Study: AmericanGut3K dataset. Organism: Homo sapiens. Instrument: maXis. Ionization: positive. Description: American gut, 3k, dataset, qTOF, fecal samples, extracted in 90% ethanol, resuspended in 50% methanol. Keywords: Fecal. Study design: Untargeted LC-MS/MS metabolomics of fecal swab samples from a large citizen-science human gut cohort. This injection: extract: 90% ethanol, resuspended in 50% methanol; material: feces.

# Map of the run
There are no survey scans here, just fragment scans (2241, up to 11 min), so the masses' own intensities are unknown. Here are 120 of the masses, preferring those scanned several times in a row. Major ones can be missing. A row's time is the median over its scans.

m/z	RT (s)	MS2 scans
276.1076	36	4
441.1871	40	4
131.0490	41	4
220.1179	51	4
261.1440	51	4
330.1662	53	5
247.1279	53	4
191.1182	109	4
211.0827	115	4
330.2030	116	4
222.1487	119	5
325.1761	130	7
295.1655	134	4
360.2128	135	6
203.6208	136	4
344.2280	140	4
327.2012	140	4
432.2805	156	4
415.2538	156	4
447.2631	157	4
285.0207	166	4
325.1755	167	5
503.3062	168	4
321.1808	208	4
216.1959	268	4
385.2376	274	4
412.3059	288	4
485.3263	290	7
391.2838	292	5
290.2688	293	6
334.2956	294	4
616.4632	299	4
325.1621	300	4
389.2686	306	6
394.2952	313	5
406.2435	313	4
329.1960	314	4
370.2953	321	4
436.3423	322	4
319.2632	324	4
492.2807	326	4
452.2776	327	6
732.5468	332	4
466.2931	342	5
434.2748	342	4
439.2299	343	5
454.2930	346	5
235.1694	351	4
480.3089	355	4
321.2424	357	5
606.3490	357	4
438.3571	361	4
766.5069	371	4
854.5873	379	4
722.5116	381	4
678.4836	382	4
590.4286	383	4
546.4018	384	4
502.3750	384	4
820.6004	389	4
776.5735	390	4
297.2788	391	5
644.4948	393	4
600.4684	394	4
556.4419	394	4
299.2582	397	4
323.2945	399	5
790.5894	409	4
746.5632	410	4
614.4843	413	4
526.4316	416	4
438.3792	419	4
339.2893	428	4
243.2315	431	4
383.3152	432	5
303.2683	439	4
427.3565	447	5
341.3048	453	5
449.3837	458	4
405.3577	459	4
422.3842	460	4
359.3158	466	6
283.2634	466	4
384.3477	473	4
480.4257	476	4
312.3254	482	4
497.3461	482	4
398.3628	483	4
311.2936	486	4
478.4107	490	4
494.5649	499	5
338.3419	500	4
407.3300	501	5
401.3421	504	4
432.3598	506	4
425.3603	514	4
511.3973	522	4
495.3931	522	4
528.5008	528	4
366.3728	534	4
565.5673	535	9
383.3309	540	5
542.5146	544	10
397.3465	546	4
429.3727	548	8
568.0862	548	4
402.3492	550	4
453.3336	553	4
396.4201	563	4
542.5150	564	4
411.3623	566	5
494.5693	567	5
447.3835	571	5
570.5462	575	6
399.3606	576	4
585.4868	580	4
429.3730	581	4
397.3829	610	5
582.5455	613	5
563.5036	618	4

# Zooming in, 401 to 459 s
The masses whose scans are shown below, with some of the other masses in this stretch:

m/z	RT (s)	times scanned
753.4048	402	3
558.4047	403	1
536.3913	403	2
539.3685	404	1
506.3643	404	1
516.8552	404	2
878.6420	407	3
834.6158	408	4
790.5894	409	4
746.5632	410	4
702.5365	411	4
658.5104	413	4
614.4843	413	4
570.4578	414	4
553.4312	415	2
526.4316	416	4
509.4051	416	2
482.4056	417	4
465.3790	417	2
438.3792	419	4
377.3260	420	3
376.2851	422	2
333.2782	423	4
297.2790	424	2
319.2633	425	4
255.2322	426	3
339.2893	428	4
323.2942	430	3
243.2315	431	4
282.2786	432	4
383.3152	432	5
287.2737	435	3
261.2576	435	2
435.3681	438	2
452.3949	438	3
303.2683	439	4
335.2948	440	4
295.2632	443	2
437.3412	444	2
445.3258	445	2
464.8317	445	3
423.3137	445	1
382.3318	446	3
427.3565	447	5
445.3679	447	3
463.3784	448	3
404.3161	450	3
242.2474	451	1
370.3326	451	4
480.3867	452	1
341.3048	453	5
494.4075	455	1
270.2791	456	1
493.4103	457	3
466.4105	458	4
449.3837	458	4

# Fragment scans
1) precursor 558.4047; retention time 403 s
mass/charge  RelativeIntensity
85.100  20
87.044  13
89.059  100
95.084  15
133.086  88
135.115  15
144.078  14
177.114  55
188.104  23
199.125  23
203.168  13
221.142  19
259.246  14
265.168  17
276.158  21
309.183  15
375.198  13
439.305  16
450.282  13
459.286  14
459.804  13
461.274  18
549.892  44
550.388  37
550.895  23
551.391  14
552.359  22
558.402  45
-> Fragments with one fitting formula: 89.059 C4H9O2+, 87.044 C4H7O2+.

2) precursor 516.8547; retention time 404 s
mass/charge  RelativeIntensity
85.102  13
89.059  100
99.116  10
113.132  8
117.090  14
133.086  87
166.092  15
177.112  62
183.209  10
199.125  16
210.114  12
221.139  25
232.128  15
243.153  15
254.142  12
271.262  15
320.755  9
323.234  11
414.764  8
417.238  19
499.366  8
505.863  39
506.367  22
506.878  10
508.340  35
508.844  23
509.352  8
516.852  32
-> Fragments with one fitting formula: 133.086 C6H13O3+, 117.090 C6H13O2+, 113.132 C8H17+, 99.116 C7H15+, 89.059 C4H9O2+.

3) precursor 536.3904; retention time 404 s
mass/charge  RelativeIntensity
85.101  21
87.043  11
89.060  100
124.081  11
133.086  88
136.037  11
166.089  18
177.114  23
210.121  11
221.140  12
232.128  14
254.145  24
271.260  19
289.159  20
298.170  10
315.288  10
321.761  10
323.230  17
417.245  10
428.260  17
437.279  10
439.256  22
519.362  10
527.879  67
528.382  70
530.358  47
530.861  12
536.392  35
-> Mass differences fit NH3 to 519.362. Fragments with one fitting formula: 89.060 C4H9O2+, 85.101 C6H13+.

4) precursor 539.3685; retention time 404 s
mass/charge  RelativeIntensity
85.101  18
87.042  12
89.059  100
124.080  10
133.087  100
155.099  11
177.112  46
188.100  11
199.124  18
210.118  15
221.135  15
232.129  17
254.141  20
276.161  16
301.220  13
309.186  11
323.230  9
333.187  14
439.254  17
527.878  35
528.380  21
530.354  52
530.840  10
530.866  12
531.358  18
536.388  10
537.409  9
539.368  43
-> Fragments with one fitting formula: 89.059 C4H9O2+, 85.101 C6H13+.

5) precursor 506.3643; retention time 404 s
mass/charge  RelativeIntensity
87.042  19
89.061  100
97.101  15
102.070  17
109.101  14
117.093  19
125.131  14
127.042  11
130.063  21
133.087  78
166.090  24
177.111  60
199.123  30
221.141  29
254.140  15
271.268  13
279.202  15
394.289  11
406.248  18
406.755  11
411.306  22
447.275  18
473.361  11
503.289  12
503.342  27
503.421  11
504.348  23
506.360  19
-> Fragments with one fitting formula: 109.101 C8H13+, 97.101 C7H13+.

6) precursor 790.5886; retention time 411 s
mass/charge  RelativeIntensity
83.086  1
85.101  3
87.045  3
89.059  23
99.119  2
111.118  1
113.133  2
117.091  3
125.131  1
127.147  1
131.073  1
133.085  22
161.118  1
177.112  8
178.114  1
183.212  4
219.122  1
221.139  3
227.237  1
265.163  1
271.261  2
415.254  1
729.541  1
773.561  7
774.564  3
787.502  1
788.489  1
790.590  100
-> Ion C39H84NO14+, likely [M+NH4]+ of C39H80O14; structure open. Likely class: Organooxygen compounds.
Peaks:
  790.590: C39H84NO14+ precursor
  773.561: C39H81O14+
  265.163: C12H25O6+
  227.237: C15H31O+
  177.112: C8H17O4+
  133.085: C6H13O3+
  117.091: C6H13O2+
  113.133: C8H17+
  89.059: C4H9O2+
  85.101: C6H13+
  83.086: C6H11+
Candidates for C39H80O14 [M+NH4]+, with the chance of each:
  CCCCCCCCCCCCCOCCOCCOCCOCCOCCOCCOCCOCCOCCOCCOCCOCCOCCO, p=0.37
  CC(C)CCCCCCCCCCOCCOCCOCCOCCOCCOCCOCCOCCOCCOCCOCCOCCOCCO, p=0.06
  none of these, p=0.57

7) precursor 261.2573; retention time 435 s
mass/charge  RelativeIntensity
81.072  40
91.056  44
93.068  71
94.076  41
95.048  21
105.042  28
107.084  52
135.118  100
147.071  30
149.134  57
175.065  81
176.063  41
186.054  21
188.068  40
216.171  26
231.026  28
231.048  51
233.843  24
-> Best ion formula, uncertain: C19H33+.

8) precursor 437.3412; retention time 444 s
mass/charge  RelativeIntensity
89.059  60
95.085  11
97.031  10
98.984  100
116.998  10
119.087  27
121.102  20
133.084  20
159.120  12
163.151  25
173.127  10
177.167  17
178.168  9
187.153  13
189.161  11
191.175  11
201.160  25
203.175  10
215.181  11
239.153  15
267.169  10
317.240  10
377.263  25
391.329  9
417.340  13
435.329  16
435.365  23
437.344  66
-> Fragments with one fitting formula: 89.059 C4H9O2+.

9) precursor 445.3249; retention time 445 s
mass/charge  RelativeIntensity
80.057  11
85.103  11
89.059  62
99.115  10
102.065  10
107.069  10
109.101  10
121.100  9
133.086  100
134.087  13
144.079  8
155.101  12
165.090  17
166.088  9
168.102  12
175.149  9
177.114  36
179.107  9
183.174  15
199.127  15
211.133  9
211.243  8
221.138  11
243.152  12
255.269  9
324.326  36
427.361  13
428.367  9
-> Fragments with one fitting formula: 133.086 C6H13O3+, 89.059 C4H9O2+.

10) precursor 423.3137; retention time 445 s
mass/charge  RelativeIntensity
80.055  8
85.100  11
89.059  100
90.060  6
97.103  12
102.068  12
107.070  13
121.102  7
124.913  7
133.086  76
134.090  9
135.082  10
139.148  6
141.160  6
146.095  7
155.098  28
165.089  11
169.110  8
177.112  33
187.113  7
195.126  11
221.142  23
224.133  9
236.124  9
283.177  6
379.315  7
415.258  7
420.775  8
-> Fragments with one fitting formula: 139.148 C10H19+, 133.086 C6H13O3+, 107.070 C4H11O3+.

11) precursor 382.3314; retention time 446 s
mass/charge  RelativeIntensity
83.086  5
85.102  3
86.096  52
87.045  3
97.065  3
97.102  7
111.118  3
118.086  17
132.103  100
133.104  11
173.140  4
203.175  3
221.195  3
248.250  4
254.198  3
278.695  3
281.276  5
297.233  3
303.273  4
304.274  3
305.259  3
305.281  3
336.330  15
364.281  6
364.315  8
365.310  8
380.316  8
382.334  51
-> Fragments with one fitting formula: 118.086 C5H12NO2+, 86.096 C5H12N+.

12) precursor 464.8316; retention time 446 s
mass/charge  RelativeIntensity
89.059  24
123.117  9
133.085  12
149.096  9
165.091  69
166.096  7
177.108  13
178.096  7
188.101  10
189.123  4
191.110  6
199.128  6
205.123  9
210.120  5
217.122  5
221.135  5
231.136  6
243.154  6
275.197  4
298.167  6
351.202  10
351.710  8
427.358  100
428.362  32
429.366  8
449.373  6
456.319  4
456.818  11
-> Fragments with one fitting formula: 149.096 C10H13O+, 133.085 C6H13O3+, 123.117 C9H15+, 89.059 C4H9O2+.

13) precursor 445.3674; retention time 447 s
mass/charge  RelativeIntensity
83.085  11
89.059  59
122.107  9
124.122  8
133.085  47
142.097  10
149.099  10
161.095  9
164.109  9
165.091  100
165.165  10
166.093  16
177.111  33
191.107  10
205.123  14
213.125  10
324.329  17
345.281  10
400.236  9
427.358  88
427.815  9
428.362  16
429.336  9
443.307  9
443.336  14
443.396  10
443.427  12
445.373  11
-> The ion is C29H49O3+.

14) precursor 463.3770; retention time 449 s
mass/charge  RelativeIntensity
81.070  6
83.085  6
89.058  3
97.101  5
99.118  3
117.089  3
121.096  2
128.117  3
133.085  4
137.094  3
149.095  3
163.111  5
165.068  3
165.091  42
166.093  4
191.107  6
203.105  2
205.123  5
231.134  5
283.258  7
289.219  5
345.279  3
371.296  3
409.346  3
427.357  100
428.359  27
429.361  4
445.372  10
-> [M+H]+ of C29H50O4; a weak lead is Cc1c(C)c2c(c(C)c1O)CCC(C)(CCCC(C)CCCC(C)(O)CCCC(C)(C)O)O2 or something close to it. Likely class: Prenol lipids.
Peaks:
  427.357: C29H47O2+
  205.123: C13H17O2+
  191.107: C12H15O2+
  165.091: C10H13O2+
  163.111: C11H15O+
  97.101: C7H13+
  83.085: C6H11+
  81.070: C6H9+
Candidates for C29H50O4 [M+H]+, with the chance of each:
  Cc1c(C)c2c(c(C)c1O)CCC(C)(CCCC(C)CCCC(C)(O)CCCC(C)(C)O)O2, p=0.37
  CC1=C(C)C(=O)C(CCC(C)(O)CCCC(C)CCCC(C)CCCC(C)(C)O)=C(C)C1=O, p=0.10
  Cc1c(C)c2c(c(C)c1O)CCC(C)(CCCC(C)CC(O)CC(C)CCCC(C)(C)O)O2, p=0.09
  Cc1c(C)c2c(c(C)c1O)CC(O)C(C)(CCCC(C)CCCC(C)CCCC(C)CO)O2 (in silico), p=0.04
  none of these, p=0.40

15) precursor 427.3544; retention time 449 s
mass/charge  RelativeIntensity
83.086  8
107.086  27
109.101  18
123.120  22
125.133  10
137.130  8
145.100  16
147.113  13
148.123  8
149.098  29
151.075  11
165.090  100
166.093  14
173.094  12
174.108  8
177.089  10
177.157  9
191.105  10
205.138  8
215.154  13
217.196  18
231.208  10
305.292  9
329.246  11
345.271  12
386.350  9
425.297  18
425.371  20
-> Appears at about the same time as scan 14, and together they fit one molecule, C29H50O4, as [M+H]+ there and [M+H-2H2O]+ here. Without that clue: Fragments with one fitting formula: 147.113 C6H15N2O2+, 109.101 C8H13+, 107.086 C8H11+.

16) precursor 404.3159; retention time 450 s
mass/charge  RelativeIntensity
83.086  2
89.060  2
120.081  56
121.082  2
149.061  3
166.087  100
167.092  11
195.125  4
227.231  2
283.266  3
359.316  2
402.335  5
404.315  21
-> Likely Phe-C16:0, CCCCCCCCCCCCCCCC(=O)NC(Cc1ccccc1)C(=O)O or a close isomer (C25H41NO3, [M+H]+). Likely class: Carboxylic acids and derivatives.
Peaks:
  404.315: C25H42NO3+ precursor
  166.087: C9H12NO2+
  120.081: C8H10N+

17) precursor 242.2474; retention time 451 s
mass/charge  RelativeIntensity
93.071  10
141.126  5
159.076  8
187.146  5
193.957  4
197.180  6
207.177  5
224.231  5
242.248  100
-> The ion is C15H32NO+. A better scan would help confirm this.

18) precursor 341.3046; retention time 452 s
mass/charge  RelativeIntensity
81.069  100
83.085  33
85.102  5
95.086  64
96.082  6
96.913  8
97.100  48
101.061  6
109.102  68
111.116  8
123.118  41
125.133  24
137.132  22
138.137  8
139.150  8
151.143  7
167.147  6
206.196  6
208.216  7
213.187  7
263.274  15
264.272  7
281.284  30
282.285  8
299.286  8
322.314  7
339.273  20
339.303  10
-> Ion C21H41O3+, likely [M+H]+ of C21H40O3; structure open. A better scan would help confirm this.
Peaks:
  281.284: C19H37O+
  263.274: C19H35+
  137.132: C10H17+
  125.133: C9H17+
  111.116: C8H15+
  109.102: C8H13+
  97.100: C7H13+
  95.086: C7H11+
  83.085: C6H11+
  81.069: C6H9+

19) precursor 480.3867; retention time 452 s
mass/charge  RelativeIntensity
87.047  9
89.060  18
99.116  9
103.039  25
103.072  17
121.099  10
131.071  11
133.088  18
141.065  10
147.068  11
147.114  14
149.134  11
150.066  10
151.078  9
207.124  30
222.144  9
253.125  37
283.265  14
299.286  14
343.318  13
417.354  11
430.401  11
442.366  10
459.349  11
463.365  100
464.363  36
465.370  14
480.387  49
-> Fragments with one fitting formula: 103.039 C4H7O3+.

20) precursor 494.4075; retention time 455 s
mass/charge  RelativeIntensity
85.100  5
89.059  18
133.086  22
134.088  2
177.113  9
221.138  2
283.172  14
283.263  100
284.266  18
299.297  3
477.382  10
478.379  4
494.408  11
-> The ion is C26H56NO7+. Much of the strong signal is not assigned to this ion.

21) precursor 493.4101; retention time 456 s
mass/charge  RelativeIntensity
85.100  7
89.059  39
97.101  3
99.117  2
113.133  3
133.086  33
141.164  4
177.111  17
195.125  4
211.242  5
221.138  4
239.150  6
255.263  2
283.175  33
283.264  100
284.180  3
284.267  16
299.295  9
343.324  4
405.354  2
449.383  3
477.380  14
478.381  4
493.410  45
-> The ion is C27H57O7+. A better scan would help confirm this.

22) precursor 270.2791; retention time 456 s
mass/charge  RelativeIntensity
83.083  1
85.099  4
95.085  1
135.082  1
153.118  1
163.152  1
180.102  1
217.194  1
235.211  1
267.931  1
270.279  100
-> The ion is C17H36NO+. A better scan would help confirm this.

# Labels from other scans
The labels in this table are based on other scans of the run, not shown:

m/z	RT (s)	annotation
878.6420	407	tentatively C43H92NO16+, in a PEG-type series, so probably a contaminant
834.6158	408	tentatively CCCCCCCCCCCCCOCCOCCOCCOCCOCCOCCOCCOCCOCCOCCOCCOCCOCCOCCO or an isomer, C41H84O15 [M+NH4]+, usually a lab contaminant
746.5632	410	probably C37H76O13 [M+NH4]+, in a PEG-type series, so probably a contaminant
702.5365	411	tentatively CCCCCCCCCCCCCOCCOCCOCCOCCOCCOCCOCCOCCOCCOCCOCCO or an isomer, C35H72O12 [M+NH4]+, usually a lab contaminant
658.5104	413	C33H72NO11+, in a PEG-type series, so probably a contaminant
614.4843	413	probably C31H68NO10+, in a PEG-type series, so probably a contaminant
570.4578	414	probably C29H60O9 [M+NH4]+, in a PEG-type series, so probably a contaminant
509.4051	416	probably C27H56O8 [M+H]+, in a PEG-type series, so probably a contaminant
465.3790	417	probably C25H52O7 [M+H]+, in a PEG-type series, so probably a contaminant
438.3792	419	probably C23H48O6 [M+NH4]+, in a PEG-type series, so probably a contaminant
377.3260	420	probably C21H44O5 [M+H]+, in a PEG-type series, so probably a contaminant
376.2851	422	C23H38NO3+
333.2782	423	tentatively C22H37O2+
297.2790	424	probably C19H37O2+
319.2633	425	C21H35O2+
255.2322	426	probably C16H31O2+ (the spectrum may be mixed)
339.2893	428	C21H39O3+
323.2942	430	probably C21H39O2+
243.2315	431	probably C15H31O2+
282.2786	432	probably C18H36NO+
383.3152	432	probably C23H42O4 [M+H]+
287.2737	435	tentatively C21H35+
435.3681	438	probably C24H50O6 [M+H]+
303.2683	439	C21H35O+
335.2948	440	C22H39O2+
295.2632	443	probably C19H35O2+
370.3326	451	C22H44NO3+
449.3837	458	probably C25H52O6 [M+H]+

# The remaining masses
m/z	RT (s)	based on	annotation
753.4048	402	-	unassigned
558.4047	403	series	likely an ethoxylated polymer, one of a series with steps of C2H4O
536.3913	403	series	likely an ethoxylated polymer, one of a series with steps of C2H4O
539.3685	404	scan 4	unassigned
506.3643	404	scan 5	unassigned
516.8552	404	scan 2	unassigned
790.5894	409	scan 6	probably C39H80O14 [M+NH4]+, in a PEG-type series, so probably a contaminant
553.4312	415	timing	probably [M+H]+ of the molecule that gives 570.4578 (C29H60O9), in a PEG-type series, so probably a contaminant
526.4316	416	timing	probably [M+NH4]+ of the molecule that gives 509.4051 (C27H56O8), in a PEG-type series, so probably a contaminant
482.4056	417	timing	probably [M+NH4]+ of the molecule that gives 465.3790 (C25H52O7), in a PEG-type series, so probably a contaminant
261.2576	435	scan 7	tentatively C19H33+
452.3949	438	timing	probably [M+NH4]+ of the molecule that gives 435.3681 (C24H50O6)
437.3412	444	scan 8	unassigned
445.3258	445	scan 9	unassigned
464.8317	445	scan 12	unassigned
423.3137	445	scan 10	unassigned
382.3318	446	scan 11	unassigned
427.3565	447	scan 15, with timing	probably [M+H-2H2O]+ of the molecule that gives 463.3784 (C29H50O4)
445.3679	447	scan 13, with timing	probably [M+H-H2O]+ of the molecule that gives 463.3784 (C29H50O4)
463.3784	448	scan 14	tentatively Cc1c(C)c2c(c(C)c1O)CCC(C)(CCCC(C)CCCC(C)(O)CCCC(C)(C)O)O2 or an isomer, C29H50O4 [M+H]+
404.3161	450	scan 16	likely Phe-C16:0 or an isomer, C25H41NO3 [M+H]+
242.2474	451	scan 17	probably C15H32NO+
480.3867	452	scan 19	unassigned
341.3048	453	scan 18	probably C21H40O3 [M+H]+
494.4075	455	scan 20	probably C26H56NO7+ (the spectrum may be mixed)
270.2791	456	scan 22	probably C17H36NO+
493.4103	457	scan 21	probably C27H57O7+
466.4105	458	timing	probably [M+NH4]+ of the molecule that gives 449.3837 (C25H52O6)

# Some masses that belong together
- At 414 s, 2 masses probably come from one molecule, C29H60O9, in a PEG-type series, so probably a contaminant: 570.4578 [M+NH4]+ and 553.4312 [M+H]+.
- At 416 s, 2 masses probably come from one molecule, C27H56O8, in a PEG-type series, so probably a contaminant: 509.4051 [M+H]+ and 526.4316 [M+NH4]+.
- At 417 s, 2 masses probably come from one molecule, C25H52O7, in a PEG-type series, so probably a contaminant: 465.3790 [M+H]+ and 482.4056 [M+NH4]+.
- At 438 s, 2 masses probably come from one molecule, C24H50O6: 435.3681 [M+H]+ and 452.3949 [M+NH4]+.
- At 448 s, 3 masses probably come from one molecule, tentatively Cc1c(C)c2c(c(C)c1O)CCC(C)(CCCC(C)CCCC(C)(O)CCCC(C)(C)O)O2 or an isomer (C29H50O4): 463.3784 [M+H]+, 445.3679 [M+H-H2O]+ and 427.3565 [M+H-2H2O]+.
- At 458 s, 2 masses probably come from one molecule, C25H52O6: 449.3837 [M+H]+ and 466.4105 [M+NH4]+.